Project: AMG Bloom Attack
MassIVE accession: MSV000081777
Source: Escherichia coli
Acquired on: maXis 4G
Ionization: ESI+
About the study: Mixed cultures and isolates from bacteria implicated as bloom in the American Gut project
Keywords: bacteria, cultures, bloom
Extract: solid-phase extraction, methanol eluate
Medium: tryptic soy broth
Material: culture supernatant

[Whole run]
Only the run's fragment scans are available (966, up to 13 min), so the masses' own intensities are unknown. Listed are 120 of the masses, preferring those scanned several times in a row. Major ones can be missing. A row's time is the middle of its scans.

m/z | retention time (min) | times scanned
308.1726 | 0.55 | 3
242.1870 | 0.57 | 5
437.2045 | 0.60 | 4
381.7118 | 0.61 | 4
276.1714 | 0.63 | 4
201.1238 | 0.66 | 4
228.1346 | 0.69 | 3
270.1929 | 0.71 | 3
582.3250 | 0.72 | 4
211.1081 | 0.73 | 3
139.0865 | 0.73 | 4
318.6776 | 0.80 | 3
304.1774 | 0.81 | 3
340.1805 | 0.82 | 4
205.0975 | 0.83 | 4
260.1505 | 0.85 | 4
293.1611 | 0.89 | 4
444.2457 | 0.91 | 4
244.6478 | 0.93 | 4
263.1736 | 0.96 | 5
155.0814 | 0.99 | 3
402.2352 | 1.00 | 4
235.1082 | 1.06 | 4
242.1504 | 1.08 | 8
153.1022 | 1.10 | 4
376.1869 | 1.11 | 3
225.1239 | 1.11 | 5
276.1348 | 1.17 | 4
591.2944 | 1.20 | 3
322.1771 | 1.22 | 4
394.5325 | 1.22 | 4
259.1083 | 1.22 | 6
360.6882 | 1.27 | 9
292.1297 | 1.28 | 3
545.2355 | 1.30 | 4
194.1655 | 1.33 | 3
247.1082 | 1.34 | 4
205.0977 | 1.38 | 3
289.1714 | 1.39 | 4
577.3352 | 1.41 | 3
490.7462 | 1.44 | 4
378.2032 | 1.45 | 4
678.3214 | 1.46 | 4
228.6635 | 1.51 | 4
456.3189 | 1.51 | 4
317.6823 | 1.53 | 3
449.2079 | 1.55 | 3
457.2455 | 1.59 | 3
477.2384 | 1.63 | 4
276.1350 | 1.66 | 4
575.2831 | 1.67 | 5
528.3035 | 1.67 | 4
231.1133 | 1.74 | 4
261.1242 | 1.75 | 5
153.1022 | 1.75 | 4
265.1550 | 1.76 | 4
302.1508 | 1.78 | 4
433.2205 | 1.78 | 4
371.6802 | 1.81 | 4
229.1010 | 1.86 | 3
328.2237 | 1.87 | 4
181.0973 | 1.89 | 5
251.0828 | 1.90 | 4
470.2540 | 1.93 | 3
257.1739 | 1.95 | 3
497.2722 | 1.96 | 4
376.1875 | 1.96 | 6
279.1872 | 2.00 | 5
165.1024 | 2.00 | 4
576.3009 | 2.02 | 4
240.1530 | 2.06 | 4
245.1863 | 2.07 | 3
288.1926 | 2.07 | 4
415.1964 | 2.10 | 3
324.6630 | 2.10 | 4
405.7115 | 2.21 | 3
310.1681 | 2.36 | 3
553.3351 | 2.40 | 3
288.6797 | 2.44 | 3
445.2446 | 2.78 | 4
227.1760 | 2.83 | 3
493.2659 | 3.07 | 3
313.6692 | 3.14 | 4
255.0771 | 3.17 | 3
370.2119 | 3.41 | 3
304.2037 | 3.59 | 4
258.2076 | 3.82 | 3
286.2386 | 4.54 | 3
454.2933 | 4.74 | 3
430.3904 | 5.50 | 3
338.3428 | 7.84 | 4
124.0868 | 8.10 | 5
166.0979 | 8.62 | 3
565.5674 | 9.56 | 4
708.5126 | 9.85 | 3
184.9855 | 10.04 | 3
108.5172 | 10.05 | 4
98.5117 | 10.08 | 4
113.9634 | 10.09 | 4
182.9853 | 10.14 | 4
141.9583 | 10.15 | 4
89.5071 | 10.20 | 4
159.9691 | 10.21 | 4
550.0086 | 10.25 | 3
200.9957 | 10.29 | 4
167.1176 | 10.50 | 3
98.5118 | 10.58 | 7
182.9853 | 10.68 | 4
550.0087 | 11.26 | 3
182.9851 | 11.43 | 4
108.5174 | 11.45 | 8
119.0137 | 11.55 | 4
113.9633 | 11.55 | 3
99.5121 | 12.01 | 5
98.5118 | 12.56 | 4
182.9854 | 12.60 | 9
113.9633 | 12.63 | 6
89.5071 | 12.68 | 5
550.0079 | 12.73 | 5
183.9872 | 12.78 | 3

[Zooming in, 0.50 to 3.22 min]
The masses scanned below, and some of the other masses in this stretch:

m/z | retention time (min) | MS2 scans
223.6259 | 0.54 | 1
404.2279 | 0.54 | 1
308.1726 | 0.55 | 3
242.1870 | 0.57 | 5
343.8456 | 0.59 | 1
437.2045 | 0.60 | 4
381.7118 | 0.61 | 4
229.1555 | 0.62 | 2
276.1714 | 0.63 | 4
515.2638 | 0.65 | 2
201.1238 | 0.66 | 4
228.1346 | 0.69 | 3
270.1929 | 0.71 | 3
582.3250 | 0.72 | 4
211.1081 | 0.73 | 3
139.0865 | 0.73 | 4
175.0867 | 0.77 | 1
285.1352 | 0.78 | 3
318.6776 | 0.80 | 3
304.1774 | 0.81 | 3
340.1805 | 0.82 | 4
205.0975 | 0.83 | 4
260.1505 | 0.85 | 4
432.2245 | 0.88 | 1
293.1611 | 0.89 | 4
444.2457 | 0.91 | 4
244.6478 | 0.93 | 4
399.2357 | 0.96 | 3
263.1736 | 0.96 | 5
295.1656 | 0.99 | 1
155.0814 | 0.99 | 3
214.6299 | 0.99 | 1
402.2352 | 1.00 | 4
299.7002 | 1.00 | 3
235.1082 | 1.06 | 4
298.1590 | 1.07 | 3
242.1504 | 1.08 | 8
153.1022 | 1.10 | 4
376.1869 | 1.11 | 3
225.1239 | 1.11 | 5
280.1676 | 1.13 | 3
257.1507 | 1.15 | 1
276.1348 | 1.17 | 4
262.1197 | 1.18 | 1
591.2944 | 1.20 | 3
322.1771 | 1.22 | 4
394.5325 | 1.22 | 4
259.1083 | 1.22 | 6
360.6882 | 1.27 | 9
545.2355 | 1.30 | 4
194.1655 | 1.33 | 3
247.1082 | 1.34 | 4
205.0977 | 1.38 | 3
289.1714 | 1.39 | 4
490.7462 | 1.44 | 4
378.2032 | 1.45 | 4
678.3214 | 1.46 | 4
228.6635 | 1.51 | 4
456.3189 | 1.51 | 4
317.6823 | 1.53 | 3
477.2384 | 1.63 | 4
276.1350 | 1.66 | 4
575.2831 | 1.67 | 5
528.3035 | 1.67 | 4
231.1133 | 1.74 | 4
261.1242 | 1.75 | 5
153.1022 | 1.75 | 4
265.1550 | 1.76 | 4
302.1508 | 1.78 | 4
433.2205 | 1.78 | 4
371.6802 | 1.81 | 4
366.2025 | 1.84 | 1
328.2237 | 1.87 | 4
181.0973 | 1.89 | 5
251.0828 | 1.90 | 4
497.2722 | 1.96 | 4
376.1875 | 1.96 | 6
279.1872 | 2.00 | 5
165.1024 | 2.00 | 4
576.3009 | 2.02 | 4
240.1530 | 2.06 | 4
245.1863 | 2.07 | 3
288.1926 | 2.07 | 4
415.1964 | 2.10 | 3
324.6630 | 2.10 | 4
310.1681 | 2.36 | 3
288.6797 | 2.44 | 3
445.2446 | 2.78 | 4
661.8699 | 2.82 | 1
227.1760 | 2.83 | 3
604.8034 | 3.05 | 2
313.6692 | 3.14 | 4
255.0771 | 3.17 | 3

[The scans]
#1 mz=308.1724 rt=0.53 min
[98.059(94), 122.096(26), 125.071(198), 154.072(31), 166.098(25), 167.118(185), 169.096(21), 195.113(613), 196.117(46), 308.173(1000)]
C14H22N5O3+; most likely C14H21N5O3 as [M+H]+. No structure assigned.
Assigned peaks:
- 98.059 = C5H8NO+
- 122.096 = C8H12N+
- 125.071 = C6H9N2O+
- 154.072 = C5H8N5O+
- 166.098 = C8H12N3O+
- 167.118 = C9H15N2O+
- 195.113 = C10H15N2O2+
- 308.173 = C14H22N5O3+ precursor

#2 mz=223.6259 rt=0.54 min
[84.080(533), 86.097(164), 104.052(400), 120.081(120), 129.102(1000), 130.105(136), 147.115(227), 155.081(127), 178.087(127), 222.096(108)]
Not annotated.

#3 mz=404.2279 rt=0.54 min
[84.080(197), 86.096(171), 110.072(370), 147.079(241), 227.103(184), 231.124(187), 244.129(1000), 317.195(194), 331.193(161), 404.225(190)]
By mass alone: 86.096 C5H12N+, 84.080 C5H10N+.

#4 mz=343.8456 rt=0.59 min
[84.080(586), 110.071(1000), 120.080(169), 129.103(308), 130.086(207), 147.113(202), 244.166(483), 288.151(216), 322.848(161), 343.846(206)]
By mass alone: 84.080 C5H10N+.

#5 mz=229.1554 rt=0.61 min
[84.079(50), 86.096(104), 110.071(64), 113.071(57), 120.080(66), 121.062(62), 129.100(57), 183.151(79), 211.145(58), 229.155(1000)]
Ion formula probably C11H21N2O3+. Likely class: Carboxylic acids and derivatives.
Assigned peaks:
- 86.096 = C5H12N+
- 113.071 = C5H9N2O+
- 120.080 = C8H10N+
- 121.062 = C3H9N2O3+
- 211.145 = C11H19N2O2+ (loss of H2O)
- 229.155 = C11H21N2O3+ precursor
Candidates for C11H20N2O3 [M+H]+, with the chance of each:
- CCC(C)C(NC(=O)C1(CN)CC1)C(=O)O 7%
- CC(C)CC(NC(=O)CCN1CC1)C(=O)O (in silico) 4%
- other 89%

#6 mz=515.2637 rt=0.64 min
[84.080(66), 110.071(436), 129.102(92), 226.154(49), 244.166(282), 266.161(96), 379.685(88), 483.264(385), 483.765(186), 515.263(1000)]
By mass alone: 84.080 C5H10N+.

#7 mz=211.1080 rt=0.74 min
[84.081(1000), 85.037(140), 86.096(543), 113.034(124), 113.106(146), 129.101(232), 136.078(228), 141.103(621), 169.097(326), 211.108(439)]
Ion formula probably C10H15N2O3+.
Assigned peaks:
- 84.081 = C5H10N+
- 86.096 = C5H12N+
- 113.034 = C4H5N2O2+ (loss of C6H10O)
- 113.106 = C6H13N2+ (loss of C4H2O3)
- 129.101 = C6H13N2O+ (loss of C4H2O2)
- 141.103 = C7H13N2O+ (loss of C3H2O2)
- 169.097 = C8H13N2O2+ (loss of C2H2O)
- 211.108 = C10H15N2O3+ precursor

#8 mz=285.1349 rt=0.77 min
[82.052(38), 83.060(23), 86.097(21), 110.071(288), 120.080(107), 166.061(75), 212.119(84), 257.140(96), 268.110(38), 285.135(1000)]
Likely CYCLO(-HIS-PHE), O=C1NC(Cc2cnc[nH]2)C(=O)NC1Cc1ccccc1 or a close isomer (C15H16N4O2, [M+H]+). Likely class: Carboxylic acids and derivatives.
Assigned peaks:
- 83.060 = C4H7N2+
- 86.097 = C5H12N+
- 110.071 = C5H8N3+
- 120.080 = C8H10N+
- 166.061 = C7H8N3O2+
- 257.140 = C14H17N4O+ (loss of CO)
- 285.135 = C15H17N4O2+ precursor

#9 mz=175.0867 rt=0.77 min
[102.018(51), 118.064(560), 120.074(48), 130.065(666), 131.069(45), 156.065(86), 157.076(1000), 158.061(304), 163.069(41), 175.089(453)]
C10H11N2O+; most likely C10H10N2O as [M+H]+. No structure assigned. This scan alone may not settle the call.
Assigned peaks:
- 118.064 = C8H8N+ (loss of C2H3NO)
- 130.065 = C9H8N+ (loss of CH3NO)
- 157.076 = C10H9N2+ (loss of H2O)
Candidates for C10H10N2O [M+H]+, with the chance of each:
- 2-amino-1-(1H-indol-3-yl)ethanone, NCC(=O)c1c[nH]c2ccccc12 31%
- other 69%

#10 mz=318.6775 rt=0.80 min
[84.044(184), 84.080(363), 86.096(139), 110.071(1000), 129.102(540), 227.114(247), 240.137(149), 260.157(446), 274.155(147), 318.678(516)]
By mass alone: 86.096 C5H12N+, 84.080 C5H10N+.

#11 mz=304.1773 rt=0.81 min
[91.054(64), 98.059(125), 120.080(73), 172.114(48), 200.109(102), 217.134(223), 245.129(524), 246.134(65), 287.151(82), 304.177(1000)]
Likely N=C(N)NCCCC1NC(=O)C(Cc2ccccc2)NC1=O or a close isomer (C15H21N5O2, [M+H]+). Likely class: Carboxylic acids and derivatives.
Assigned peaks:
- 91.054 = C7H7+
- 98.059 = C5H8NO+
- 120.080 = C8H10N+
- 217.134 = C13H17N2O+ (loss of C2H5N3O)
- 245.129 = C14H17N2O2+ (loss of CH5N3)
- 287.151 = C15H19N4O2+ (loss of NH3)
- 304.177 = C15H22N5O2+ precursor

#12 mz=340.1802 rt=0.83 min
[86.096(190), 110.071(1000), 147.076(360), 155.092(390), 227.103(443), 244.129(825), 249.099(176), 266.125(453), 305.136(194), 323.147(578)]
By mass alone: 86.096 C5H12N+.

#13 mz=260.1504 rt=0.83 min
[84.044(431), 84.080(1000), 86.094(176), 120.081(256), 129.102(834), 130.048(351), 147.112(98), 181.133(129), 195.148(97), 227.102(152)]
Ion formula probably C12H22NO5+. This spectrum alone may not be enough to confirm it.
Assigned peaks:
- 84.044 = C4H6NO+
- 84.080 = C5H10N+
- 120.081 = C8H10N+

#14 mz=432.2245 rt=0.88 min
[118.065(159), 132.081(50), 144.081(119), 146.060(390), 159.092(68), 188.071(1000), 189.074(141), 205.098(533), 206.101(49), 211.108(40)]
Tentatively CC(C)CC(NC(=O)C(N)CC(N)=O)C(=O)NC(Cc1c[nH]c2ccccc12)C(=O)O or a related isomer (C21H29N5O5, [M+H]+). Likely class: Polypeptides.
Assigned peaks:
- 118.065 = C8H8N+
- 132.081 = C9H10N+
- 144.081 = C10H10N+
- 146.060 = C9H8NO+
- 159.092 = C10H11N2+
- 188.071 = C11H10NO2+
- 205.098 = C11H13N2O2+
- 211.108 = C10H15N2O3+
Candidates for C21H29N5O5 [M+H]+, with the chance of each:
- CC(C)CC(NC(=O)C(N)CC(N)=O)C(=O)NC(Cc1c[nH]c2ccccc12)C(=O)O 23%
- CCC(C)C(NC(=O)C(N)CC(N)=O)C(=O)NC(Cc1c[nH]c2ccccc12)C(=O)O 7%
- other 70%

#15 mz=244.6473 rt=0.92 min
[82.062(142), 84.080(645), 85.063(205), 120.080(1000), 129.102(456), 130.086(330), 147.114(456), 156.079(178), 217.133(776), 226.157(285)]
No annotation.

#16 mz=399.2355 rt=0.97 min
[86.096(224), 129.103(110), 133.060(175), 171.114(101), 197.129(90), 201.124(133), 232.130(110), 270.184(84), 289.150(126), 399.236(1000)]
Ion formula probably C17H31N6O5+.
Assigned peaks:
- 86.096 = C5H12N+
- 129.103 = C6H13N2O+
- 133.060 = C4H9N2O3+
- 171.114 = C8H15N2O2+
- 197.129 = C10H17N2O2+
- 201.124 = C9H17N2O3+
- 232.130 = C9H18N3O4+
- 289.150 = C11H21N4O5+
- 399.236 = C17H31N6O5+ precursor

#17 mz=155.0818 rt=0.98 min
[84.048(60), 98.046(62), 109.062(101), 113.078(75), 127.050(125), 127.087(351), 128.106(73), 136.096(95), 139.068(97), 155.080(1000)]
Ion formula probably C7H11N2O2+.

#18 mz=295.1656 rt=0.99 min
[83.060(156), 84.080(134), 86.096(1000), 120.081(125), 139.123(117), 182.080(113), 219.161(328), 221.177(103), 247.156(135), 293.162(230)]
Likely H-Leu-Tyr-OH, CC(C)CC(N)C(=O)NC(Cc1ccc(O)cc1)C(=O)O or a close isomer (C15H22N2O4, [M+H]+). Likely class: Carboxylic acids and derivatives.
Assigned peaks:
- 83.060 = C4H7N2+
- 84.080 = C5H10N+
- 86.096 = C5H12N+
- 120.081 = C8H10N+
- 139.123 = C8H15N2+
- 182.080 = C9H12NO3+
Candidates for C15H22N2O4 [M+H]+, with the chance of each:
- H-Leu-Tyr-OH, CC(C)CC(N)C(=O)NC(Cc1ccc(O)cc1)C(=O)O 27%
- Ile-Tyr, CCC(C)C(N)C(=O)NC(Cc1ccc(O)cc1)C(=O)O 15%
- other 58%

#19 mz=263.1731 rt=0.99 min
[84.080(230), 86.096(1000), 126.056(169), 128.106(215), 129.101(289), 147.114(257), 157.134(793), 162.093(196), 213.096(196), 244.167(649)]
Ion formula probably C15H23N2O2+. This scan alone may not settle the call.
Assigned peaks:
- 84.080 = C5H10N+
- 86.096 = C5H12N+
- 126.056 = C6H8NO2+
- 128.106 = C7H14NO+
- 129.101 = C6H13N2O+
- 147.114 = C6H15N2O2+
- 157.134 = C8H17N2O+
- 162.093 = C10H12NO+

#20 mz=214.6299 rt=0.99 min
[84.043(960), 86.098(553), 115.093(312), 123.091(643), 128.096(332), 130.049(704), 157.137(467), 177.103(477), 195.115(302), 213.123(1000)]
Unassigned.

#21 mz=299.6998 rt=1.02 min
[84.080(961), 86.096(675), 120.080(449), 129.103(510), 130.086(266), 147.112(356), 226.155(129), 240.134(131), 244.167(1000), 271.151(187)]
By mass alone: 86.096 C5H12N+, 84.080 C5H10N+.

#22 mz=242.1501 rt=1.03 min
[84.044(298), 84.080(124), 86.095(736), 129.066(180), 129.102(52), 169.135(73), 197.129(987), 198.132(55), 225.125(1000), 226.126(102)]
Tentatively CC(C)CC1NC(=O)C(CCC(N)=O)NC1=O or a related isomer (C11H19N3O3, [M+H]+). Likely class: Carboxylic acids and derivatives.
Assigned peaks:
- 84.044 = C4H6NO+
- 84.080 = C5H10N+
- 86.095 = C5H12N+
- 129.066 = C5H9N2O2+
- 129.102 = C6H13N2O+
- 169.135 = C9H17N2O+ (loss of C2H3NO2)
- 197.129 = C10H17N2O2+ (loss of CH3NO)
- 225.125 = C11H17N2O3+ (loss of NH3)

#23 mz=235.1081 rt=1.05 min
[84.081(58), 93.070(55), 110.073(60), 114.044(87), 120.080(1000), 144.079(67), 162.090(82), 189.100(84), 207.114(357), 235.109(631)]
Likely CYCLO(-PHE-SER), O=C1NC(Cc2ccccc2)C(=O)NC1CO or a close isomer (C12H14N2O3, [M+H]+). Likely class: Carboxylic acids and derivatives.
Assigned peaks:
- 84.081 = C5H10N+
- 93.070 = C7H9+
- 120.080 = C8H10N+
- 144.079 = C10H10N+ (loss of C2H5NO3)
- 162.090 = C10H12NO+ (loss of C2H3NO2)
- 189.100 = C11H13N2O+ (loss of CH2O2)
- 207.114 = C11H15N2O2+ (loss of CO)
- 235.109 = C12H15N2O3+ precursor

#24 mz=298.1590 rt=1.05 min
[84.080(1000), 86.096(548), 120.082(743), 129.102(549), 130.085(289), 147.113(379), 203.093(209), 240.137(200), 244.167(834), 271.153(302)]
By mass alone: 86.096 C5H12N+, 84.080 C5H10N+.

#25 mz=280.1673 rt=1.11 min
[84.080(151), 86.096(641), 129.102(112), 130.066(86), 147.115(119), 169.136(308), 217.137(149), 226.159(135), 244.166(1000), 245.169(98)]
By mass alone: 86.096 C5H12N+, 84.080 C5H10N+.

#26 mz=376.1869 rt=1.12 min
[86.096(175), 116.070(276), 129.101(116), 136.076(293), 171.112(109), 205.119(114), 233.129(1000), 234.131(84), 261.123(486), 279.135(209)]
Likely Pro-Tyr-Pro, O=C(NC(Cc1ccc(O)cc1)C(=O)N1CCCC1C(=O)O)C1CCCN1 or a close isomer (C19H25N3O5, [M+H]+).
Assigned peaks:
- 86.096 = C5H12N+
- 116.070 = C5H10NO2+
- 129.101 = C6H13N2O+
- 136.076 = C8H10NO+
- 171.112 = C8H15N2O2+
- 205.119 = C8H17N2O4+
- 233.129 = C13H17N2O2+
- 261.123 = C14H17N2O3+
- 279.135 = C14H19N2O4+ (loss of C5H7NO)

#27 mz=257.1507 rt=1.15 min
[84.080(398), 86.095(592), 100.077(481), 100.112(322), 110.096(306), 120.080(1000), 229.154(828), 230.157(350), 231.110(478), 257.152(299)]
C12H21N2O4+; most likely C12H20N2O4 as [M+H]+. No structure assigned. This scan alone may not settle the call.
Assigned peaks:
- 84.080 = C5H10N+
- 86.095 = C5H12N+
- 100.077 = C5H10NO+
- 100.112 = C6H14N+
- 110.096 = C7H12N+
- 120.080 = C8H10N+
- 229.154 = C11H21N2O3+ (loss of CO)

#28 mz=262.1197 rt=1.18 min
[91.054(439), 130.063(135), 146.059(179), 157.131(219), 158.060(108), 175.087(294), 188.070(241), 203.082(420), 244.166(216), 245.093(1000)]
Tentatively Glycyl-tryptophan, NCC(=O)NC(Cc1c[nH]c2ccccc12)C(=O)O or a related isomer (C13H15N3O3, [M+H]+).
Assigned peaks:
- 91.054 = C7H7+
- 130.063 = C9H8N+
- 146.059 = C9H8NO+
- 158.060 = C10H8NO+
- 175.087 = C10H11N2O+ (loss of C3H5NO2)
- 188.070 = C11H10NO2+ (loss of C2H6N2O)
- 203.082 = C11H11N2O2+ (loss of C2H5NO)
- 245.093 = C13H13N2O3+ (loss of NH3)
Candidates for C13H15N3O3 [M+H]+, with the chance of each:
- Glycyl-tryptophan, NCC(=O)NC(Cc1c[nH]c2ccccc12)C(=O)O 37%
- other 63%

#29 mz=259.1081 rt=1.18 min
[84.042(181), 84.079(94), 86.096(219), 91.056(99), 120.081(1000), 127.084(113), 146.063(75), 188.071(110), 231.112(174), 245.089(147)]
Ion formula probably C14H15N2O3+.
Assigned peaks:
- 120.081 = C8H10N+
- 188.071 = C11H10NO2+ (loss of C3H5NO)
- 231.112 = C13H15N2O2+ (loss of CO)
- 245.089 = C13H13N2O3+ (loss of CH2)

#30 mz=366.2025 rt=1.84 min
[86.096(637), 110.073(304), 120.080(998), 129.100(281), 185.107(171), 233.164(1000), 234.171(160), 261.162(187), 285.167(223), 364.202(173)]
Tentatively Leu-Ser-Phe, CC(C)CC(N)C(=O)NC(CO)C(=O)NC(Cc1ccccc1)C(=O)O or a related isomer (C18H27N3O5, [M+H]+). Likely class: Polypeptides. This scan alone may not settle the call.
Assigned peaks:
- 86.096 = C5H12N+
- 120.080 = C8H10N+
- 129.100 = C6H13N2O+
- 185.107 = C12H13N2+
- 233.164 = C14H21N2O+
- 234.171 = C11H24NO4+
- 261.162 = C15H21N2O2+
- 285.167 = C15H25O5+ (loss of C3H3N3)
Candidates for C18H27N3O5 [M+H]+, with the chance of each:
- Leu-Ser-Phe, CC(C)CC(N)C(=O)NC(CO)C(=O)NC(Cc1ccccc1)C(=O)O 29%
- Ile-Ser-Phe, CCC(C)C(N)C(=O)NC(CO)C(=O)NC(Cc1ccccc1)C(=O)O 9%
- other 62%

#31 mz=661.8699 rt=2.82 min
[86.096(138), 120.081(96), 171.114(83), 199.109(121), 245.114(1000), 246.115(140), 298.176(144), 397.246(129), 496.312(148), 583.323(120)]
By mass alone: 86.096 C5H12N+.

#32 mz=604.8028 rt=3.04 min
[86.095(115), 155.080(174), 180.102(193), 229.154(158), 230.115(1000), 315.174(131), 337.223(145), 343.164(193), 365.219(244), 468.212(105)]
By mass alone: 86.095 C5H12N+.

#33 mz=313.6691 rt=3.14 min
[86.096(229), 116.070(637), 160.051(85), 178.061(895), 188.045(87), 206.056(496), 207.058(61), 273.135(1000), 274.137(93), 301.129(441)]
By mass alone: 86.096 C5H12N+.

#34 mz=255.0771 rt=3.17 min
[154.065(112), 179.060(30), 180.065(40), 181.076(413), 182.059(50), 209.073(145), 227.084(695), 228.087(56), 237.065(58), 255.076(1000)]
Ion formula C14H11N2O3+; adduct and structure open. This scan alone may not settle the call.

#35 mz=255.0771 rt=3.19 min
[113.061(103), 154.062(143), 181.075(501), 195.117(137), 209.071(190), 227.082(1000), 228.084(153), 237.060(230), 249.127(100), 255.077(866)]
C14H11N2O3+; most likely C14H10N2O3 as [M+H]+. No structure assigned.
Assigned peaks:
- 181.075 = C12H9N2+ (loss of C2H2O3)
- 209.071 = C13H9N2O+ (loss of CH2O2)
- 227.082 = C13H11N2O2+ (loss of CO)
- 255.077 = C14H11N2O3+ precursor

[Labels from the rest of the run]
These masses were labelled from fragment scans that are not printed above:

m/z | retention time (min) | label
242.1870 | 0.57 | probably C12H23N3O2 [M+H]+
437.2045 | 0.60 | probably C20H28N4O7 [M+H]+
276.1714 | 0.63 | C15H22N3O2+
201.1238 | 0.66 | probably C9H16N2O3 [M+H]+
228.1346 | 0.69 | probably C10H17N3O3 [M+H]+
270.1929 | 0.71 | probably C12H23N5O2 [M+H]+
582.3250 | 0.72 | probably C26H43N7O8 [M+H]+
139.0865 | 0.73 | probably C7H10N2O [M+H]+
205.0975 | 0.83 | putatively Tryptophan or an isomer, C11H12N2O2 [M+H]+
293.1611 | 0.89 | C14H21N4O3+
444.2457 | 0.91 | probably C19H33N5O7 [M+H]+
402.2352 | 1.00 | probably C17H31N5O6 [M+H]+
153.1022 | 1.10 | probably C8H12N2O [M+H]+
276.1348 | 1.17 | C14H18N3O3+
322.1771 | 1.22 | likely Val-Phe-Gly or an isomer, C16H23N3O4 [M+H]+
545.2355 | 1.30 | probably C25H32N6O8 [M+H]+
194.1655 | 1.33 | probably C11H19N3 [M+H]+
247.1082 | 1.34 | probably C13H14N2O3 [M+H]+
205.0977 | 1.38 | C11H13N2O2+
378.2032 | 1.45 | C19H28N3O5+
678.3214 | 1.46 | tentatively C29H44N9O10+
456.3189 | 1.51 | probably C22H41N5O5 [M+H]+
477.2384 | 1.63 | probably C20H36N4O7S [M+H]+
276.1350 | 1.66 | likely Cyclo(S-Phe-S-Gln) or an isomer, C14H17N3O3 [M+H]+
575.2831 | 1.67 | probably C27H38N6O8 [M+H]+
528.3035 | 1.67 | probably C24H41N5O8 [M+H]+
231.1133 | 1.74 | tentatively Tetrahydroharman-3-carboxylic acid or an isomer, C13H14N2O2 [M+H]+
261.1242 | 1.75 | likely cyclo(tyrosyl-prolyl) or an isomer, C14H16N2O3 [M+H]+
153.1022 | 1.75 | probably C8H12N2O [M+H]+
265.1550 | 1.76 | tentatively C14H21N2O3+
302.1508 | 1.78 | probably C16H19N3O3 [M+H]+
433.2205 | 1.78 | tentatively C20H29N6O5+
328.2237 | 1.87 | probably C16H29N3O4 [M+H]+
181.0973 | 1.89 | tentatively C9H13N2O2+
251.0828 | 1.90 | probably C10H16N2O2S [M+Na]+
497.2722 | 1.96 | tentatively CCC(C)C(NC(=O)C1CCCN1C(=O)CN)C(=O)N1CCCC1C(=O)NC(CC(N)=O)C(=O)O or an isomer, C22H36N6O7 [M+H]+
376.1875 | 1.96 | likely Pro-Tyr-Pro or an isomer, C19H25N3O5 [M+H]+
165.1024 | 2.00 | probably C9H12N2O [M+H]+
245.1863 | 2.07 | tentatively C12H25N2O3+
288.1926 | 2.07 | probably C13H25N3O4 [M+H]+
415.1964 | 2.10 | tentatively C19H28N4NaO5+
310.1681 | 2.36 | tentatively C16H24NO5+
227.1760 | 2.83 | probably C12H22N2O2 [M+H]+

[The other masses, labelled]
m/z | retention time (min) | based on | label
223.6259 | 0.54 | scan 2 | not assigned
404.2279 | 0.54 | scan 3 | not assigned
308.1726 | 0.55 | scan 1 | probably C14H21N5O3 [M+H]+
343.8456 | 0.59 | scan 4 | not assigned
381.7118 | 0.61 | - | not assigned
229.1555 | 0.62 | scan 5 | tentatively C11H21N2O3+
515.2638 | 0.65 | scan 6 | not assigned
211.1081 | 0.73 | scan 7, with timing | probably [M+H-NH3]+ of the molecule that gives 228.1346 (C10H17N3O3)
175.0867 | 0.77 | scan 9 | probably C10H10N2O [M+H]+
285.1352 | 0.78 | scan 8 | likely CYCLO(-HIS-PHE) or an isomer, C15H16N4O2 [M+H]+
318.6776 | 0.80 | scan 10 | not assigned
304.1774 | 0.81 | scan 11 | likely N=C(N)NCCCC1NC(=O)C(Cc2ccccc2)NC1=O or an isomer, C15H21N5O2 [M+H]+
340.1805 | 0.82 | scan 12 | not assigned
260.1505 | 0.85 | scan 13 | tentatively C12H22NO5+
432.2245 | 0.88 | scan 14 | tentatively CC(C)CC(NC(=O)C(N)CC(N)=O)C(=O)NC(Cc1c[nH]c2ccccc12)C(=O)O or an isomer, C21H29N5O5 [M+H]+
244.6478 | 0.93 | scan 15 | not assigned
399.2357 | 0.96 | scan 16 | tentatively C17H31N6O5+
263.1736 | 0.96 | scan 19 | tentatively C15H23N2O2+
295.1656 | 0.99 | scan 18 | likely H-Leu-Tyr-OH or an isomer, C15H22N2O4 [M+H]+
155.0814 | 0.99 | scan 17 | tentatively C7H11N2O2+
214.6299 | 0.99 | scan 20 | not assigned
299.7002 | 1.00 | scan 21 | not assigned
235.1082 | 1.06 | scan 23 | likely CYCLO(-PHE-SER) or an isomer, C12H14N2O3 [M+H]+
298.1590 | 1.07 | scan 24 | not assigned
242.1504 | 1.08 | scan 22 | tentatively CC(C)CC1NC(=O)C(CCC(N)=O)NC1=O or an isomer, C11H19N3O3 [M+H]+
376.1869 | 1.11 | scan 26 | likely Pro-Tyr-Pro or an isomer, C19H25N3O5 [M+H]+
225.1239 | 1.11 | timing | probably [M+H-NH3]+ of the molecule that gives 242.1504 (tentatively CC(C)CC1NC(=O)C(CCC(N)=O)NC1=O or an isomer)
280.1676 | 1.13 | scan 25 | not assigned
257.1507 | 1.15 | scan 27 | probably C12H20N2O4 [M+H]+
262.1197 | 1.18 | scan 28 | tentatively Glycyl-tryptophan or an isomer, C13H15N3O3 [M+H]+
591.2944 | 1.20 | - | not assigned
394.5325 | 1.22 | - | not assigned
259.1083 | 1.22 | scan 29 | tentatively C14H15N2O3+
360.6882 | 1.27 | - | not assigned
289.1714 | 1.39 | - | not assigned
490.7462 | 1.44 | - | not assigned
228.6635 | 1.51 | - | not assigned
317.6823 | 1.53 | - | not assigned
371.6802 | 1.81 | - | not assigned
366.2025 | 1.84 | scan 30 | tentatively Leu-Ser-Phe or an isomer, C18H27N3O5 [M+H]+
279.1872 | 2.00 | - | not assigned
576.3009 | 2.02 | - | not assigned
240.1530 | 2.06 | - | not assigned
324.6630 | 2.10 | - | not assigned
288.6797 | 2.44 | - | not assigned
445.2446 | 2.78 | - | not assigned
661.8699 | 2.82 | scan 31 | not assigned
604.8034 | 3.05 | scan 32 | not assigned
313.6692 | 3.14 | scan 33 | not assigned
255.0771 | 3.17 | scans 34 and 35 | probably C14H10N2O3 [M+H]+

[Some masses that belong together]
- At 0.69 min, 2 masses probably come from one molecule, C10H17N3O3: 228.1346 [M+H]+ and 211.1081 [M+H-NH3]+.
- At 1.08 min, 2 masses probably come from one molecule, tentatively CC(C)CC1NC(=O)C(CCC(N)=O)NC1=O or an isomer (C11H19N3O3): 242.1504 [M+H]+ and 225.1239 [M+H-NH3]+.